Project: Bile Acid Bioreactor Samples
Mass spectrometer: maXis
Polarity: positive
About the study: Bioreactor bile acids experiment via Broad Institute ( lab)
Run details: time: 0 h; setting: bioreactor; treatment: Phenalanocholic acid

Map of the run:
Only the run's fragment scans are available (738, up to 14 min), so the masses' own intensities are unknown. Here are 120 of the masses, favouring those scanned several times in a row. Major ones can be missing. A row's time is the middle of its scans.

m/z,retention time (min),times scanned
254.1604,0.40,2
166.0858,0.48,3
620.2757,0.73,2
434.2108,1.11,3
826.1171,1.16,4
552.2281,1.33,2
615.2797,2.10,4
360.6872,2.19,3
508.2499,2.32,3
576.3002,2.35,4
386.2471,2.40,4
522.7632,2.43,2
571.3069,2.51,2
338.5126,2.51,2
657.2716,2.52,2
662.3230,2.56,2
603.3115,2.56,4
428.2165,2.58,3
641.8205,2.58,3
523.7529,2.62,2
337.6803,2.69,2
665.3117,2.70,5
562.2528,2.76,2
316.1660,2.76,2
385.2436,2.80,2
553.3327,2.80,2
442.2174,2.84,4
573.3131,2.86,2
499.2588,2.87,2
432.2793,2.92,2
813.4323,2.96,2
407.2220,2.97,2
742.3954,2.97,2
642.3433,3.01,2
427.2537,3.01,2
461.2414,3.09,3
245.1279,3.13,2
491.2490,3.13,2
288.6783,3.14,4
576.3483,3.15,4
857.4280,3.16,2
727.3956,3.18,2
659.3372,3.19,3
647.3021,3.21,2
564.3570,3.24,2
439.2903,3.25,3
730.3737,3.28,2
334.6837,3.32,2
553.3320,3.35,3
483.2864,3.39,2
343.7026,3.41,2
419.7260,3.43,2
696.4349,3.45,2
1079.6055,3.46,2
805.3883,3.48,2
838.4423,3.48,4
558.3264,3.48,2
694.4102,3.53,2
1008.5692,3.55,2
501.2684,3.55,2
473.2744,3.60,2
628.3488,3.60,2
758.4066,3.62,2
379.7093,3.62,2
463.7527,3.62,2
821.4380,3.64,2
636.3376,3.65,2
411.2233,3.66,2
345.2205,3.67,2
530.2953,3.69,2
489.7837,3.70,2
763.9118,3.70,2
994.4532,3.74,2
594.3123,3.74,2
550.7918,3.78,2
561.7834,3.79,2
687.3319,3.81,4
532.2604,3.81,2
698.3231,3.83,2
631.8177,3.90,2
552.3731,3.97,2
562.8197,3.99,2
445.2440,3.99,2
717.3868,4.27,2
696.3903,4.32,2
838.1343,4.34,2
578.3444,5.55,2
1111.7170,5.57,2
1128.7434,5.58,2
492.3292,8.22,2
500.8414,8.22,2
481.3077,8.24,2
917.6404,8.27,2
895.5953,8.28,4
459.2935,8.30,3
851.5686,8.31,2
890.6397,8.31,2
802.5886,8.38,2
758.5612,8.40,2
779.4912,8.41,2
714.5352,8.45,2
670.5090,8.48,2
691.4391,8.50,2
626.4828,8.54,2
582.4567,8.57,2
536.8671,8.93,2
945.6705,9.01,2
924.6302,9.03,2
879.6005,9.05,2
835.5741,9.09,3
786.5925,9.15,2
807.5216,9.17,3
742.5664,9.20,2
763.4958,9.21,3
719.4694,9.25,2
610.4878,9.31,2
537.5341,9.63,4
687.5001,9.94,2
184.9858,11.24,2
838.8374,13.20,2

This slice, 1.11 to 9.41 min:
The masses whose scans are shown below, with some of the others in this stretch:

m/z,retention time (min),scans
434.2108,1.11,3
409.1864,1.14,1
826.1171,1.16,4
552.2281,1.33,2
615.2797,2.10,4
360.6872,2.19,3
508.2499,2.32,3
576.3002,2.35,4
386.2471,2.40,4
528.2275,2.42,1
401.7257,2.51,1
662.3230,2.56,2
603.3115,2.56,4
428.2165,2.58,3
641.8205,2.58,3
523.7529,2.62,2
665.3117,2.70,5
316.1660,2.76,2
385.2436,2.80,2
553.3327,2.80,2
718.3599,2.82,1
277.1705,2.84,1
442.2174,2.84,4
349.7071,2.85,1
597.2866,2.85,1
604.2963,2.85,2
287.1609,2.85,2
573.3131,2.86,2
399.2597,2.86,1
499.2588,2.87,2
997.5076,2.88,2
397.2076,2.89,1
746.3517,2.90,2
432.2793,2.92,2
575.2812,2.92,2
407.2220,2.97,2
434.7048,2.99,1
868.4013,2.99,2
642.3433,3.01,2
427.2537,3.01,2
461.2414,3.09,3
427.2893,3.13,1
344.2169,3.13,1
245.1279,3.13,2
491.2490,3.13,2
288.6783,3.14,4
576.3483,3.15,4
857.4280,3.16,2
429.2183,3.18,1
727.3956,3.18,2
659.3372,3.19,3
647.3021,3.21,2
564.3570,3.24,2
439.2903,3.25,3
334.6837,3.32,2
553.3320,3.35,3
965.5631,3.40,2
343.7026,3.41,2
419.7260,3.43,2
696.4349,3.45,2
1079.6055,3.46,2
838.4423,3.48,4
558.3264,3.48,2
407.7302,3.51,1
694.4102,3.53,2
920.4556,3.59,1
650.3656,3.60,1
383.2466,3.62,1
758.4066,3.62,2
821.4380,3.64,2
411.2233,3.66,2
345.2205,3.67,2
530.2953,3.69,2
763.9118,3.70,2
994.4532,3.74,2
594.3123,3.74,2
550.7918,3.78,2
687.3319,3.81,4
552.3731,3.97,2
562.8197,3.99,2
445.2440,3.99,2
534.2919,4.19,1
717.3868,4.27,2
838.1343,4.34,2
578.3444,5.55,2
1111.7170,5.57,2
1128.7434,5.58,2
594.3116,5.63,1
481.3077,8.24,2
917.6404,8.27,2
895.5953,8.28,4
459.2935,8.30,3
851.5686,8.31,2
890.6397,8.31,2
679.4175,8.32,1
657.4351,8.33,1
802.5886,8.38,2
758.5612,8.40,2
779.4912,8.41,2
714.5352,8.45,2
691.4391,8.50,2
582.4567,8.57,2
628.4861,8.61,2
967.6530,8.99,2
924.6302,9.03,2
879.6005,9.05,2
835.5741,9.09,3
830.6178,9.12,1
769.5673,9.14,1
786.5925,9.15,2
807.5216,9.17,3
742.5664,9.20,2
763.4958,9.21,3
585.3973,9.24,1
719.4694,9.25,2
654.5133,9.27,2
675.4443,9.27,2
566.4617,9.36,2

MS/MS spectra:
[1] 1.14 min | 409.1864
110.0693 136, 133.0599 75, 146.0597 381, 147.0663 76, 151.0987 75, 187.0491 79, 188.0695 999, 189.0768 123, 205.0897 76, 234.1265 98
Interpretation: Ion C22H25N4O4+, likely [M+H]+ of C22H24N4O4; structure open. Estimated probability 0.81.
Fragment ions: 234.1265 C17H16N+ loss of C5H9N3O4; 189.0768 C9H9N4O+; 188.0695 C11H10NO2+; 187.0491 C10H7N2O2+; 151.0987 C7H11N4+; 146.0597 C9H8NO+; 133.0599 C4H9N2O3+; 110.0693 C5H8N3+

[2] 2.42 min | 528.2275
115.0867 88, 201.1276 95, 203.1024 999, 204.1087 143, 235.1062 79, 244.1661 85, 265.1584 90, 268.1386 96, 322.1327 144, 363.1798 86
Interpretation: Fragments with one fitting formula: 115.0867 C5H11N2O+.

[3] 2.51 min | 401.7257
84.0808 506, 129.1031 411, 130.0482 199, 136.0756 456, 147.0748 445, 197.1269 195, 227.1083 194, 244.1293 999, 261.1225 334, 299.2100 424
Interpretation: Fragments with one fitting formula: 147.0748 C5H11N2O3+, 84.0808 C5H10N+. Often a marker: 84.0808 (lysine or pipecolate immonium); isomers are possible.

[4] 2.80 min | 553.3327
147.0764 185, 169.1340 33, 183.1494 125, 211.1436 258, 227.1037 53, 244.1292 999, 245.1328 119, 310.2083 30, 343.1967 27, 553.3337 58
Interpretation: Tentatively CC(C)CC(N)C(=O)N1CCCC1C(=O)NC(C(=O)N1CCCC1C(=O)NC(CCC(N)=O)C(=O)O)C(C)C or a related isomer (C26H44N6O7, [M+H]+). Estimated probability 0.54.
Fragment ions: 553.3337 C26H45N6O7+ (precursor); 244.1292 C10H18N3O4+; 211.1436 C11H19N2O2+; 183.1494 C10H19N2O+; 147.0764 C5H11N2O3+

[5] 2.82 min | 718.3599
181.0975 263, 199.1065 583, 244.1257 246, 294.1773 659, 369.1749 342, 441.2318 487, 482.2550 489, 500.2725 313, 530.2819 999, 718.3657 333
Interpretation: Ion C30H52N7O13+, likely [M+H]+ of C30H51N7O13; structure open. Estimated probability 0.89. Likely class: Polypeptides. A better scan would help confirm this.
Fragment ions: 718.3657 C30H52N7O13+ (precursor); 294.1773 C10H24N5O5+; 244.1257 C5H18N5O6+; 199.1065 C9H15N2O3+; 181.0975 C9H13N2O2+

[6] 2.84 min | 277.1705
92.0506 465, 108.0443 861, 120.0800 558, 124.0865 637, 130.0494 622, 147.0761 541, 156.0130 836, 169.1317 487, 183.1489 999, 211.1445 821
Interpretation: No confident match or formula.

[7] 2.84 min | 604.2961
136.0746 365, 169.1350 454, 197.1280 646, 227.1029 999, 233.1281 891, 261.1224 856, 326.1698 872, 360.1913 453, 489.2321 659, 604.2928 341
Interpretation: Likely beta-casochemotide-1, CC(C)C(NC(=O)C1CCCN1C(=O)C(N)Cc1ccc(O)cc1)C(=O)NC(CCC(=O)O)C(=O)N1CCCC1C(=O)O or a close isomer (C29H41N5O9, [M+H]+). Estimated probability 0.73. Likely class: Polypeptides.
Fragment ions: 604.2928 C29H42N5O9+ (precursor); 489.2321 C24H33N4O7+ loss of C5H9NO2; 261.1224 C14H17N2O3+; 233.1281 C13H17N2O2+; 227.1029 C10H15N2O4+; 197.1280 C10H17N2O2+; 169.1350 C9H17N2O+; 136.0746 C8H10NO+

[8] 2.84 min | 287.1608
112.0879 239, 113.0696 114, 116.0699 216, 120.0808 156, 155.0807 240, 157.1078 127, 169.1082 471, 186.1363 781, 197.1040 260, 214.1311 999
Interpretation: Fragments with one fitting formula: 116.0699 C5H10NO2+. Candidate ion formulas, none certain: C13H23N2O5+, score 0.28.

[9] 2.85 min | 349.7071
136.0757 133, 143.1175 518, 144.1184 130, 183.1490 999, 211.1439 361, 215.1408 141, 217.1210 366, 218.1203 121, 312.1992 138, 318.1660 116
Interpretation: No confident match or formula.

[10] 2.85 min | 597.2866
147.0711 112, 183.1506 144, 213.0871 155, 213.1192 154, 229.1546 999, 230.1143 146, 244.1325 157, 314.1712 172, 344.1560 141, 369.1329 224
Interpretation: Ion C26H41N6O10+, likely [M+H]+ of C26H40N6O10; structure open. A better scan would help confirm this. Estimated probability 0.85.
Fragment ions: 244.1325 C15H18NO2+; 230.1143 C9H16N3O4+; 229.1546 C11H21N2O3+; 213.1192 C5H17N4O5+; 183.1506 C10H19N2O+

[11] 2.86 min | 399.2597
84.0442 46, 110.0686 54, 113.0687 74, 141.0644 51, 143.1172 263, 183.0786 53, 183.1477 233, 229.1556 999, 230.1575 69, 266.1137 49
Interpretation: Ion C19H35N4O5+, likely [M+H]+ of C19H34N4O5; structure open. Estimated probability 0.86.
Ranked candidates for C19H34N4O5 [M+H]+: CCC(C)C(NC(=O)C1CCCN1C(=O)C(NC(=O)C(C)N)C(C)C)C(=O)O: 0.19; CCC(C)C(NC(=O)C1CCCN1C(=O)C(NC(=O)CN)C(C)CC)C(=O)O (in silico): 0.04; CCC(C)C(NC(=O)C1CCCN1C(=O)C(CC(C)C)NC(=O)CN)C(=O)O (in silico): 0.03; other: 0.74
Fragment ions: 229.1556 C11H21N2O3+ loss of C8H14N2O2; 183.1477 C10H19N2O+; 143.1172 C7H15N2O+; 141.0644 C6H9N2O2+; 84.0442 C4H6NO+

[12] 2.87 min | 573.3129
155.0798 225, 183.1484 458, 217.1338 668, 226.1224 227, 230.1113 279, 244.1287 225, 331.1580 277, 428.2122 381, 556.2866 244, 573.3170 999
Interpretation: Ion C27H41N8O6+, likely [M+H]+ of C27H40N8O6; structure open. Estimated probability 0.89. Likely class: Polypeptides.
Fragment ions: 573.3170 C27H41N8O6+ (precursor); 556.2866 C27H38N7O6+ loss of NH3; 331.1580 C13H23N4O6+; 226.1224 C15H16NO+; 217.1338 C13H17N2O+; 183.1484 C10H19N2O+

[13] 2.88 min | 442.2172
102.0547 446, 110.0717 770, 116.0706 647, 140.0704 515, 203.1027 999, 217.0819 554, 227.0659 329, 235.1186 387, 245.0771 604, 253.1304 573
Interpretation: Fragments with one fitting formula: 116.0706 C5H10NO2+, 102.0547 C4H8NO2+.

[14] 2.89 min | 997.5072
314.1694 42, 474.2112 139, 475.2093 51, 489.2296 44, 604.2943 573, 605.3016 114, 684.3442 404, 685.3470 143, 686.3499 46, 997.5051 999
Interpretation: Ion formula probably C46H69N12O13+. Estimated probability 0.58.

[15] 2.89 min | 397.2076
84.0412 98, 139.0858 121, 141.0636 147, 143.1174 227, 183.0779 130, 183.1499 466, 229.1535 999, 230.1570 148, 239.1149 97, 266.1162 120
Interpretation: Ion C18H29N4O6+, likely [M+H]+ of C18H28N4O6; structure open. Estimated probability 0.89. Likely class: Polypeptides. A better scan would help confirm this.
Ranked candidates for C18H28N4O6 [M+H]+: CCC(C)C(NC(=O)C1CCCN1C(=O)CNC(=O)C1CCC(=O)N1)C(=O)O (in silico): 0.11; CC(C)CC(NC(=O)C1CCCN1C(=O)CNC(=O)C1CCC(=O)N1)C(=O)O (in silico): 0.06; other: 0.83
Fragment ions: 229.1535 C11H21N2O3+ loss of C7H8N2O3; 183.1499 C10H19N2O+; 183.0779 C8H11N2O3+; 143.1174 C7H15N2O+; 139.0858 C7H11N2O+

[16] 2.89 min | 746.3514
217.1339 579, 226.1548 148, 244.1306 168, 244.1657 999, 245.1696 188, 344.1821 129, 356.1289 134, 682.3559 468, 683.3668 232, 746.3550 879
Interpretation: Ion C35H52N7O9S+, likely [M+H]+ of C35H51N7O9S; structure open. Estimated probability 0.85. Likely class: Polypeptides.
Ranked candidates for C35H51N7O9S [M+H]+: CS(=O)CCC(NC(=O)C1CCC(=O)N1)C(=O)N1CCCC1C(=O)NC(Cc1ccccc1)C(=O)N1CCCC1C(=O)NC(CCCCN)C(=O)O (in silico): 0.18; other: 0.82
Fragment ions: 746.3550 C35H52N7O9S+ (precursor); 244.1657 C11H22N3O3+; 226.1548 C11H20N3O2+; 217.1339 C13H17N2O+

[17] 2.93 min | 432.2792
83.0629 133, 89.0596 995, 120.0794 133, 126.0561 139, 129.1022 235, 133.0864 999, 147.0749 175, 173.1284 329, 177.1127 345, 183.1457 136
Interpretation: Ion formula probably C18H42NO10+. Another ion of the same compound would help confirm this. Estimated probability 0.81.
Fragment ions: 177.1127 C8H17O4+; 133.0864 C6H13O3+; 89.0596 C4H9O2+

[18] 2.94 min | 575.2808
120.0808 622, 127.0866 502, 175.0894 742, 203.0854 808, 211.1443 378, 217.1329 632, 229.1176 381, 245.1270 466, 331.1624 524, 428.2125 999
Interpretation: Ion C27H39N6O8+, likely [M+H]+ of C27H38N6O8; structure open. Estimated probability 0.87.
Ranked candidates for C27H38N6O8 [M+H]+: CC(NC(=O)CNC(=O)C1CCCN1C(=O)C1CCCN1C(=O)C(N)Cc1ccccc1)C(=O)NC(CO)C(=O)O (in silico): 0.14; NC(=O)CCC(NC(=O)C1CCCN1C(=O)C1CCCN1C(=O)C(N)Cc1ccccc1)C(=O)NC(CO)C(=O)O: 0.07; other: 0.79
Fragment ions: 217.1329 C13H17N2O+; 211.1443 C11H19N2O2+; 203.0854 C16H11+; 127.0866 C6H11N2O+; 120.0808 C8H10N+

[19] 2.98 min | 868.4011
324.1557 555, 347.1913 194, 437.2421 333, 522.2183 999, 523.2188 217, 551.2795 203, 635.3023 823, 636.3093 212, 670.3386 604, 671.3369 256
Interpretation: Ion formula probably C37H58N9O15+. Estimated probability 0.79.

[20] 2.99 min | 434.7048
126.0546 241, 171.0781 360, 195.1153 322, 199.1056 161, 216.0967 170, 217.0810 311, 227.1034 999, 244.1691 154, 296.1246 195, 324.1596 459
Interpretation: No confident match or formula.

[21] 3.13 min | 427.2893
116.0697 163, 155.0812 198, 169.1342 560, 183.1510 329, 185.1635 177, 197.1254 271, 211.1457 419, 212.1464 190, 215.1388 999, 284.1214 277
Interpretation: Fragments with one fitting formula: 116.0697 C5H10NO2+.

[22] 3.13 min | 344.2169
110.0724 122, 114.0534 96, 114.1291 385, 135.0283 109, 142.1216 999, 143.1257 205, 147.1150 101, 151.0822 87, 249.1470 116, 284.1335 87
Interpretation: Ion formula probably C16H30N3O5+. A better scan would help confirm this. Estimated probability 0.87.
Fragment ions: 147.1150 C11H15+ loss of C5H15N3O5; 142.1216 C8H16NO+; 135.0283 C4H7O5+; 114.1291 C7H16N+; 114.0534 C5H8NO2+

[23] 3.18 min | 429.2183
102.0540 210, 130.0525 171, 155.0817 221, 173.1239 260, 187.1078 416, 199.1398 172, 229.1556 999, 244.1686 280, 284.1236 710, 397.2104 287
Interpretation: Fragments with one fitting formula: 102.0540 C4H8NO2+.

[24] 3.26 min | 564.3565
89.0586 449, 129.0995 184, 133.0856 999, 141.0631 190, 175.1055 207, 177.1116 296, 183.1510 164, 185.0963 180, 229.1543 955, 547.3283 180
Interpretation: Tentatively dodecaethylene glycol, OCCOCCOCCOCCOCCOCCOCCOCCOCCOCCOCCOCCO (C24H50O13, [M+NH4]+). Estimated probability 0.60.
Ranked candidates for C24H50O13 [M+NH4]+: dodecaethylene glycol, OCCOCCOCCOCCOCCOCCOCCOCCOCCOCCOCCOCCO: 0.60; other: 0.40
Fragment ions: 547.3283 C24H51O13+ loss of NH3; 185.0963 C13H13O+; 177.1116 C8H17O4+; 133.0856 C6H13O3+; 89.0586 C4H9O2+

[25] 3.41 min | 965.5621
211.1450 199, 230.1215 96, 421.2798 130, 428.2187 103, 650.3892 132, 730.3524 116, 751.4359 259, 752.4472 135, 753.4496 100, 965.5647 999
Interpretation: Not annotated.

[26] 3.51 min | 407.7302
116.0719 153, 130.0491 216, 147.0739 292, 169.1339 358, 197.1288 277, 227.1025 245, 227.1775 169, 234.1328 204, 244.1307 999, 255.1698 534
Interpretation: Fragments with one fitting formula: 116.0719 C5H10NO2+.

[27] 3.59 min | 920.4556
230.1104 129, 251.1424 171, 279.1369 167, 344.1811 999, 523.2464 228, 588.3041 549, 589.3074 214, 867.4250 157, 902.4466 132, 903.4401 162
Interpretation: Mass differences fit H2O to 902.4466.

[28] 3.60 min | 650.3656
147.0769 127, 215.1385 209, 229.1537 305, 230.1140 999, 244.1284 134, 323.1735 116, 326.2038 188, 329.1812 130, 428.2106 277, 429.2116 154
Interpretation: Unknown.

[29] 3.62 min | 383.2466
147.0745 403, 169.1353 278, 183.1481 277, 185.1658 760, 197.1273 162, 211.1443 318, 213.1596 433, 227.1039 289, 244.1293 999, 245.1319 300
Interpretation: Fragments with one fitting formula: 169.1353 C9H17N2O+, 147.0745 C5H11N2O3+.

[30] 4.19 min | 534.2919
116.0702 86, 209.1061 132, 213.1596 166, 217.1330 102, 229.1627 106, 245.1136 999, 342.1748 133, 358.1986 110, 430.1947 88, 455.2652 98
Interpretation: Fragments with one fitting formula: 116.0702 C5H10NO2+.

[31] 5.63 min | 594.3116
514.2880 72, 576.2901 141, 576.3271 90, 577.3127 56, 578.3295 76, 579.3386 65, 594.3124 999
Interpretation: Tentatively Phe-CA, CC(CCC(=O)NC(Cc1ccccc1)C(=O)O)C1CCC2C3C(O)CC4CC(O)CCC4(C)C3CC(O)C12C or a related isomer (C33H49NO6, [M+K]+). Another ion of the same compound would help confirm this. Estimated probability 0.61.
Fragment ions: 594.3124 C33H49KNO6+ (precursor); 514.2880 C28H45KNO5+ loss of C5H4O

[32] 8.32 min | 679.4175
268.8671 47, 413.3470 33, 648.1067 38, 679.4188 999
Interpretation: The ion is C39H60NaO8+. Another ion of the same compound would help confirm this.

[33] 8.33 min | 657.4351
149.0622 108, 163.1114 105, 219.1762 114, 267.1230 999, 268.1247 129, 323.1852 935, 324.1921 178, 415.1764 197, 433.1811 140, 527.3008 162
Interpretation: Tentatively CC(C)(C)c1cc(CCC(=O)OCC(CO)(CO)COC(=O)CCc2cc(C(C)(C)C)c(O)c(C(C)(C)C)c2)cc(C(C)(C)C)c1O (C39H60O8, [M+H]+). Estimated probability 0.63.
Ranked candidates for C39H60O8 [M+H]+: CC(C)(C)c1cc(CCC(=O)OCC(CO)(CO)COC(=O)CCc2cc(C(C)(C)C)c(O)c(C(C)(C)C)c2)cc(C(C)(C)C)c1O: 0.63; CC(C)(C)c1cc(CCC(=O)OCC(C)(COC(=O)CCc2cc(C(C)(C)C)c(O)c(C(C)(C)C)c2)C(O)O)cc(C(C)(C)C)c1O: 0.07; other: 0.30
Fragment ions: 527.3008 C31H43O7+ loss of C8H18O; 433.1811 C23H29O8+; 415.1764 C23H27O7+; 323.1852 C18H27O5+; 267.1230 C14H19O5+; 219.1762 C15H23O+; 163.1114 C11H15O+

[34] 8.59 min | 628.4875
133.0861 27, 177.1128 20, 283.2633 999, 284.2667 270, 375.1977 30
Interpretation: Ion formula probably C32H68NO10+. The selected precursor is its M+2 isotope peak. Estimated probability 0.69.

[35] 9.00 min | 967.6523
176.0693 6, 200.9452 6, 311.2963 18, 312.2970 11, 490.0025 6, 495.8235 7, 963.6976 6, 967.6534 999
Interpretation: Ion formula probably C48H96NaO17+. Another ion of the same compound would help confirm this.

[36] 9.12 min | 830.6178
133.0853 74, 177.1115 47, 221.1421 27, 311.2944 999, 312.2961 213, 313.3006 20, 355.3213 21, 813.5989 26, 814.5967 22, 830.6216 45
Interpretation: Likely CCCCCCCCCCCCCCCCCC(=O)OCCOCCOCCOCCOCCOCCOCCOCCOCCOCCOCCOCCO or a close isomer (C42H84O14, [M+NH4]+). Estimated probability 0.71. Likely class: Fatty Acyls.
Fragment ions: 830.6216 C42H88NO14+ (precursor); 311.2944 C20H39O2+; 177.1115 C8H17O4+; 133.0853 C6H13O3+

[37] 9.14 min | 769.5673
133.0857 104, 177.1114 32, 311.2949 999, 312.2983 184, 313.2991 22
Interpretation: Tentatively CCCCCCCCCCCCCCCCCC(=O)OCCOCCOCCOCCOCCOCCOCCOCCOCCOCCOCCO or a related isomer (C40H80O13, [M+H]+). Estimated probability 0.66.
Fragment ions: 311.2949 C20H39O2+; 133.0857 C6H13O3+

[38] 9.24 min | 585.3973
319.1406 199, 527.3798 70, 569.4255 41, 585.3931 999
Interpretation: Tentatively CCCCCCCCCCCCCCCCCC(=O)OCCOCCOCCOCCOCCOCC(=O)O or a related isomer (C30H58O9, [M+Na]+). Estimated probability 0.68. Likely class: Carboxylic acids and derivatives. A better scan would help confirm this.
Fragment ions: 585.3931 C30H58NaO9+ (precursor); 319.1406 C14H23O8+

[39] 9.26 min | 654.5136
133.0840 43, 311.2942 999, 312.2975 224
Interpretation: Likely CCCCCCCCCCCCCCCCCC(=O)OCCOCCOCCOCCOCCOCCOCCOCCO or a close isomer (C34H68O10, [M+NH4]+). Estimated probability 0.74. Likely class: Fatty Acyls.
Fragment ions: 311.2942 C20H39O2+

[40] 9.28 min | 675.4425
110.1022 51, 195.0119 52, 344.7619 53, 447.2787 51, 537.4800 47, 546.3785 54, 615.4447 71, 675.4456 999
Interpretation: Comes out with scan 39, and the two masses fit one molecule, C34H68O10, as [M+NH4]+ there and [M+K]+ here. So this ion is probably C34H68KO10+.

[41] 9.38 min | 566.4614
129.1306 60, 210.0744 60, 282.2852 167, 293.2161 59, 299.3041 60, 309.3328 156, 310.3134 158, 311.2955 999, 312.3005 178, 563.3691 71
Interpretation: Tentatively CCCCCCCCCCCCCCCCCC(=O)OCCOCCOCCOCCOCCOCCO or a related isomer (C30H60O8, [M+NH4]+). Estimated probability 0.69.
Fragment ions: 311.2955 C20H39O2+; 310.3134 C20H40NO+

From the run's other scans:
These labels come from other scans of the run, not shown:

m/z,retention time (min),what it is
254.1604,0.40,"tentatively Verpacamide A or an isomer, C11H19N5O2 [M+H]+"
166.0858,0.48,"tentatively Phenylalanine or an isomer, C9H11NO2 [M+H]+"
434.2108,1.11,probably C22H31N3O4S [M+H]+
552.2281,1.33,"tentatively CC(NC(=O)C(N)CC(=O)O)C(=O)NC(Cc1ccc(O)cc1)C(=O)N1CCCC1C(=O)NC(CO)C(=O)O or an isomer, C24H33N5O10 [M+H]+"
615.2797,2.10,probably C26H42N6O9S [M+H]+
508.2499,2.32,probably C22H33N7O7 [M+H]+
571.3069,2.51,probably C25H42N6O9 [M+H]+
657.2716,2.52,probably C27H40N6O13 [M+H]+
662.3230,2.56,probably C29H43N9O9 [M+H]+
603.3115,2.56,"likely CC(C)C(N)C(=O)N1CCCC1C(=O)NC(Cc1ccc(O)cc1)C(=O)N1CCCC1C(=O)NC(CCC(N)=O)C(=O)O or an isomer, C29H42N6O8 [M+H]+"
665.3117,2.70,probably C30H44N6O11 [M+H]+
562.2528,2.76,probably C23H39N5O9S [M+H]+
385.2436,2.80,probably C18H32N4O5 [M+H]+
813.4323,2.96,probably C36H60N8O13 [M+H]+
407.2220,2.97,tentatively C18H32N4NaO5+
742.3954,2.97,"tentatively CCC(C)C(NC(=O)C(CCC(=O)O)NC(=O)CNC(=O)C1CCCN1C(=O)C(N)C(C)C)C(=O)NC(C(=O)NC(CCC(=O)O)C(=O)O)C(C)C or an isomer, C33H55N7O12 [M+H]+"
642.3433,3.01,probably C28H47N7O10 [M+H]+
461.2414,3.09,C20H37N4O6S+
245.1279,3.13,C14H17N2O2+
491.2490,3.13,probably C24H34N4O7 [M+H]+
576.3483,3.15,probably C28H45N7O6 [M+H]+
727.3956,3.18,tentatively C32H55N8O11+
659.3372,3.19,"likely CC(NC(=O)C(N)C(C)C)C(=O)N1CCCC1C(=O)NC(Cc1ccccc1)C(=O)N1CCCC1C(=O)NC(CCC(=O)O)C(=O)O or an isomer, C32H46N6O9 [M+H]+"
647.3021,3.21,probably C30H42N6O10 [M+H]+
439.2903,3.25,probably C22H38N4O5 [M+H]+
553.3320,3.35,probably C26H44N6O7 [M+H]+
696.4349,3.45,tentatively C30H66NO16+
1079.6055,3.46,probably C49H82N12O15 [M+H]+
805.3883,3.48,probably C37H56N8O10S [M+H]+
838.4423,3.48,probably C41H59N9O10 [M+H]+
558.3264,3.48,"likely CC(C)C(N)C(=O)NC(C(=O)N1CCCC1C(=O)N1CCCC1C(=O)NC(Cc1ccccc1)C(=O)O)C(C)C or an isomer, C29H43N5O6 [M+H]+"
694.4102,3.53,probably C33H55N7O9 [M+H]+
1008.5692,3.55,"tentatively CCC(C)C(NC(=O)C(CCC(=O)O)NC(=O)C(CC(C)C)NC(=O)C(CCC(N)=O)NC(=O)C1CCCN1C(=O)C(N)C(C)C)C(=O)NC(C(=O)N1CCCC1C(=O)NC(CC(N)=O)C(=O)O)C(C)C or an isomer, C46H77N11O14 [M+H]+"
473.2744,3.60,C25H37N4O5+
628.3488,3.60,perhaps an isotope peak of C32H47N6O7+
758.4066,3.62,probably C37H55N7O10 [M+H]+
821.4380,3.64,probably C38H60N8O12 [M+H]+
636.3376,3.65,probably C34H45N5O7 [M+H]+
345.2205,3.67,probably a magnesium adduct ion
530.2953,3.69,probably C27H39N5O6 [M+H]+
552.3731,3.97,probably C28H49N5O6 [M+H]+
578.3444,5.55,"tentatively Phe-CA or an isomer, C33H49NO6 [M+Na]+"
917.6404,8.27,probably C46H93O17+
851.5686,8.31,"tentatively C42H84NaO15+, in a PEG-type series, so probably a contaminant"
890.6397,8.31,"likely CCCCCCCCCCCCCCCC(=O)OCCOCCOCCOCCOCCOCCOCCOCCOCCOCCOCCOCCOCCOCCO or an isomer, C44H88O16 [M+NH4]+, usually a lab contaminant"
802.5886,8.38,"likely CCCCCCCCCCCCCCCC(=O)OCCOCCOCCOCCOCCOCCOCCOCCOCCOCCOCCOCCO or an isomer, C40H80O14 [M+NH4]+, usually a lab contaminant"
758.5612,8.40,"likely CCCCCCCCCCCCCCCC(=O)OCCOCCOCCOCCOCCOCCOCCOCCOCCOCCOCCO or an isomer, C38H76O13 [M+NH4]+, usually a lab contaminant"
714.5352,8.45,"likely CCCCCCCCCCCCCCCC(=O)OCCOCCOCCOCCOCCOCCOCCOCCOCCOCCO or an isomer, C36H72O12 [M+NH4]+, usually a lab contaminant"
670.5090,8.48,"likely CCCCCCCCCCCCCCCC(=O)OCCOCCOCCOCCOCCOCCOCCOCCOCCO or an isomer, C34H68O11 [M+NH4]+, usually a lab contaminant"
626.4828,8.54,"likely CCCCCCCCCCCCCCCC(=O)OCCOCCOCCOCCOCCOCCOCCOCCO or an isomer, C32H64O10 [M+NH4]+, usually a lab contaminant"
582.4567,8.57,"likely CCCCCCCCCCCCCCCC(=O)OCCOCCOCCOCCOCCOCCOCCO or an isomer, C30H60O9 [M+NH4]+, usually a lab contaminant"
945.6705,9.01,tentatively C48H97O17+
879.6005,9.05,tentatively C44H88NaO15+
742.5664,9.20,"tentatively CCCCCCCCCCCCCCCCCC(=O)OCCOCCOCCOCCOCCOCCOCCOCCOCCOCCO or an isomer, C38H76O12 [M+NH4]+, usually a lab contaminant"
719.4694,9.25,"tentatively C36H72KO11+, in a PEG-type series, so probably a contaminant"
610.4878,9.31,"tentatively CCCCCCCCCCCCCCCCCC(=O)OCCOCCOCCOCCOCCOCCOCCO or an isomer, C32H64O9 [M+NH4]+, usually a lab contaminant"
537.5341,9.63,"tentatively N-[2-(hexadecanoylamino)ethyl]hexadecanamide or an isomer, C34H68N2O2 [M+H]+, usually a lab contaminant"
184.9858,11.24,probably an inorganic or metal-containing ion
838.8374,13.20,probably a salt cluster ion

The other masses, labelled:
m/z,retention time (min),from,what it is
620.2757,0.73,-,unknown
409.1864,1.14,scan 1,probably C22H24N4O4 [M+H]+
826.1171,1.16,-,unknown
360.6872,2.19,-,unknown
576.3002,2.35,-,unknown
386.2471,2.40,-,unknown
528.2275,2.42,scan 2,unknown
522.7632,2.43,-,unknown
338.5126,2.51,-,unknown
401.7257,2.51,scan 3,unknown
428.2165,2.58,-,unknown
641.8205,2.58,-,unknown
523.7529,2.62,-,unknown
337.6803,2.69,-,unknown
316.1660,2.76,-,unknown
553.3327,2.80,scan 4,"tentatively CC(C)CC(N)C(=O)N1CCCC1C(=O)NC(C(=O)N1CCCC1C(=O)NC(CCC(N)=O)C(=O)O)C(C)C or an isomer, C26H44N6O7 [M+H]+"
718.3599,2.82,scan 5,probably C30H51N7O13 [M+H]+
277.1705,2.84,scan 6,unknown
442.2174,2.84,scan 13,unknown
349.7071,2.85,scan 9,unknown
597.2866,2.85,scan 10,probably C26H40N6O10 [M+H]+
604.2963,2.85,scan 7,"likely beta-casochemotide-1 or an isomer, C29H41N5O9 [M+H]+"
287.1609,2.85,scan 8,unknown
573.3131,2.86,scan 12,probably C27H40N8O6 [M+H]+
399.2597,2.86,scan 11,probably C19H34N4O5 [M+H]+
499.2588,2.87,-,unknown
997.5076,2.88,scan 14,tentatively C46H69N12O13+
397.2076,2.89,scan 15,probably C18H28N4O6 [M+H]+
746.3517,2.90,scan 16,probably C35H51N7O9S [M+H]+
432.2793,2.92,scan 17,"tentatively C18H42NO10+, in a PEG-type series, so probably a contaminant"
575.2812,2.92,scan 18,probably C27H38N6O8 [M+H]+
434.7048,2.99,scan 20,unknown
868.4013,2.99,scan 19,tentatively C37H58N9O15+
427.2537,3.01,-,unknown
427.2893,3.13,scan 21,unknown
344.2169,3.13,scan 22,tentatively C16H30N3O5+
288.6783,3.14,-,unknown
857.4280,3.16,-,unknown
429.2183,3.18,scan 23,unknown
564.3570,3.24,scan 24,"tentatively dodecaethylene glycol, C24H50O13 [M+NH4]+, usually a lab contaminant"
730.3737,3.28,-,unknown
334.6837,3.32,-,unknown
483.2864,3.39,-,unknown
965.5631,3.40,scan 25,unknown
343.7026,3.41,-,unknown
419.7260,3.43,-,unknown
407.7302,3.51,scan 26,unknown
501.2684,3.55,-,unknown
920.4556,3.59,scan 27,unknown
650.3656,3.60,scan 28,unknown
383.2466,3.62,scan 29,unknown
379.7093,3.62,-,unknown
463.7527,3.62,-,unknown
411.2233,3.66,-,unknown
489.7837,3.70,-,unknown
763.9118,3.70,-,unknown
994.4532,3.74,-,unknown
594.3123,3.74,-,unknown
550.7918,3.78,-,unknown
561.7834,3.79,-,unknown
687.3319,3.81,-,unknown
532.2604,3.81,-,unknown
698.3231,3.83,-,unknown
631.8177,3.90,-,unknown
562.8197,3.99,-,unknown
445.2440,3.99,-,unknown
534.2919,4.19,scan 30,unknown
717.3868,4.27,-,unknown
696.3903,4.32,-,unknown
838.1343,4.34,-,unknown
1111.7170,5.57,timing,probably [2M+H]+ of the molecule that gives 578.3444 (tentatively Phe-CA or an isomer)
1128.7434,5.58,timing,probably [2M+NH4]+ of the molecule that gives 578.3444 (tentatively Phe-CA or an isomer)
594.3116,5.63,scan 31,"tentatively Phe-CA or an isomer, C33H49NO6 [M+K]+"
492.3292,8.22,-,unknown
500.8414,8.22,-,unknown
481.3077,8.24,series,"probably an ethoxylated polymer, in a series with steps of C2H4O"
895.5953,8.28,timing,"probably [M+Na]+ of the molecule that gives 890.6397 (C44H88O16), usually a lab contaminant"
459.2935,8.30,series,"probably an ethoxylated polymer, in a series with steps of C2H4O"
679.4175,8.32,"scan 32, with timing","probably [M+Na]+ of the molecule that gives 657.4351 (C39H60O8), usually a lab contaminant"
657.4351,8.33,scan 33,"tentatively CC(C)(C)c1cc(CCC(=O)OCC(CO)(CO)COC(=O)CCc2cc(C(C)(C)C)c(O)c(C(C)(C)C)c2)cc(C(C)(C)C)c1O, C39H60O8 [M+H]+, usually a lab contaminant"
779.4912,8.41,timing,"probably [M+K]+ of the molecule that gives 758.5612 (C38H76O13), usually a lab contaminant"
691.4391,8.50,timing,"probably [M+K]+ of the molecule that gives 670.5090 (C34H68O11), usually a lab contaminant"
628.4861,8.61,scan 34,perhaps an isotope peak of C32H68NO10+
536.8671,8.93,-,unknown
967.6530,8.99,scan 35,tentatively C48H96NaO17+
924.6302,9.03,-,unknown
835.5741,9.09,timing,"probably [M+Na]+ of the molecule that gives 830.6178 (C42H84O14), usually a lab contaminant"
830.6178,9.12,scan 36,"likely CCCCCCCCCCCCCCCCCC(=O)OCCOCCOCCOCCOCCOCCOCCOCCOCCOCCOCCOCCO or an isomer, C42H84O14 [M+NH4]+, usually a lab contaminant"
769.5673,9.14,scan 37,"tentatively CCCCCCCCCCCCCCCCCC(=O)OCCOCCOCCOCCOCCOCCOCCOCCOCCOCCOCCO or an isomer, C40H80O13 [M+H]+, usually a lab contaminant"
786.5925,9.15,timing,"probably [M+NH4]+ of the molecule that gives 769.5673 (C40H80O13), usually a lab contaminant"
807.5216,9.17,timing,"probably [M+K]+ of the molecule that gives 769.5673 (C40H80O13), usually a lab contaminant"
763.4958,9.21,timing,"probably [M+K]+ of the molecule that gives 742.5664 (C38H76O12), usually a lab contaminant"
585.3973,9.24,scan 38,"tentatively CCCCCCCCCCCCCCCCCC(=O)OCCOCCOCCOCCOCCOCC(=O)O or an isomer, C30H58O9 [M+Na]+, usually a lab contaminant"
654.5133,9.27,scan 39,"likely CCCCCCCCCCCCCCCCCC(=O)OCCOCCOCCOCCOCCOCCOCCOCCO or an isomer, C34H68O10 [M+NH4]+, usually a lab contaminant"
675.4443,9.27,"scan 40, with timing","probably [M+K]+ of the molecule that gives 654.5133 (C34H68O10), usually a lab contaminant"
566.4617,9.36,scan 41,"tentatively CCCCCCCCCCCCCCCCCC(=O)OCCOCCOCCOCCOCCOCCO or an isomer, C30H60O8 [M+NH4]+, usually a lab contaminant"
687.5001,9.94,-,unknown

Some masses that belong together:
- At 5.55 min, 3 masses probably come from one molecule, tentatively Phe-CA or an isomer (C33H49NO6): 578.3444 [M+Na]+, 1111.7170 [2M+H]+ and 1128.7434 [2M+NH4]+.
- At 8.31 min, 2 masses probably come from one molecule, likely CCCCCCCCCCCCCCCC(=O)OCCOCCOCCOCCOCCOCCOCCOCCOCCOCCOCCOCCOCCOCCO or an isomer (C44H88O16), usually a lab contaminant: 890.6397 [M+NH4]+ and 895.5953 [M+Na]+.
- At 8.33 min, 2 masses probably come from one molecule, tentatively CC(C)(C)c1cc(CCC(=O)OCC(CO)(CO)COC(=O)CCc2cc(C(C)(C)C)c(O)c(C(C)(C)C)c2)cc(C(C)(C)C)c1O (C39H60O8), usually a lab contaminant: 657.4351 [M+H]+ and 679.4175 [M+Na]+.
- At 8.40 min, 2 masses probably come from one molecule, likely CCCCCCCCCCCCCCCC(=O)OCCOCCOCCOCCOCCOCCOCCOCCOCCOCCOCCO or an isomer (C38H76O13), usually a lab contaminant: 758.5612 [M+NH4]+ and 779.4912 [M+K]+.
- At 8.48 min, 2 masses probably come from one molecule, likely CCCCCCCCCCCCCCCC(=O)OCCOCCOCCOCCOCCOCCOCCOCCOCCO or an isomer (C34H68O11), usually a lab contaminant: 670.5090 [M+NH4]+ and 691.4391 [M+K]+.
- At 9.12 min, 2 masses probably come from one molecule, likely CCCCCCCCCCCCCCCCCC(=O)OCCOCCOCCOCCOCCOCCOCCOCCOCCOCCOCCOCCO or an isomer (C42H84O14), usually a lab contaminant: 830.6178 [M+NH4]+ and 835.5741 [M+Na]+.
- At 9.14 min, 3 masses probably come from one molecule, tentatively CCCCCCCCCCCCCCCCCC(=O)OCCOCCOCCOCCOCCOCCOCCOCCOCCOCCOCCO or an isomer (C40H80O13), usually a lab contaminant: 769.5673 [M+H]+, 786.5925 [M+NH4]+ and 807.5216 [M+K]+.
- At 9.20 min, 2 masses probably come from one molecule, tentatively CCCCCCCCCCCCCCCCCC(=O)OCCOCCOCCOCCOCCOCCOCCOCCOCCOCCO or an isomer (C38H76O12), usually a lab contaminant: 742.5664 [M+NH4]+ and 763.4958 [M+K]+.
- At 9.27 min, 2 masses probably come from one molecule, likely CCCCCCCCCCCCCCCCCC(=O)OCCOCCOCCOCCOCCOCCOCCOCCO or an isomer (C34H68O10), usually a lab contaminant: 654.5133 [M+NH4]+ and 675.4443 [M+K]+.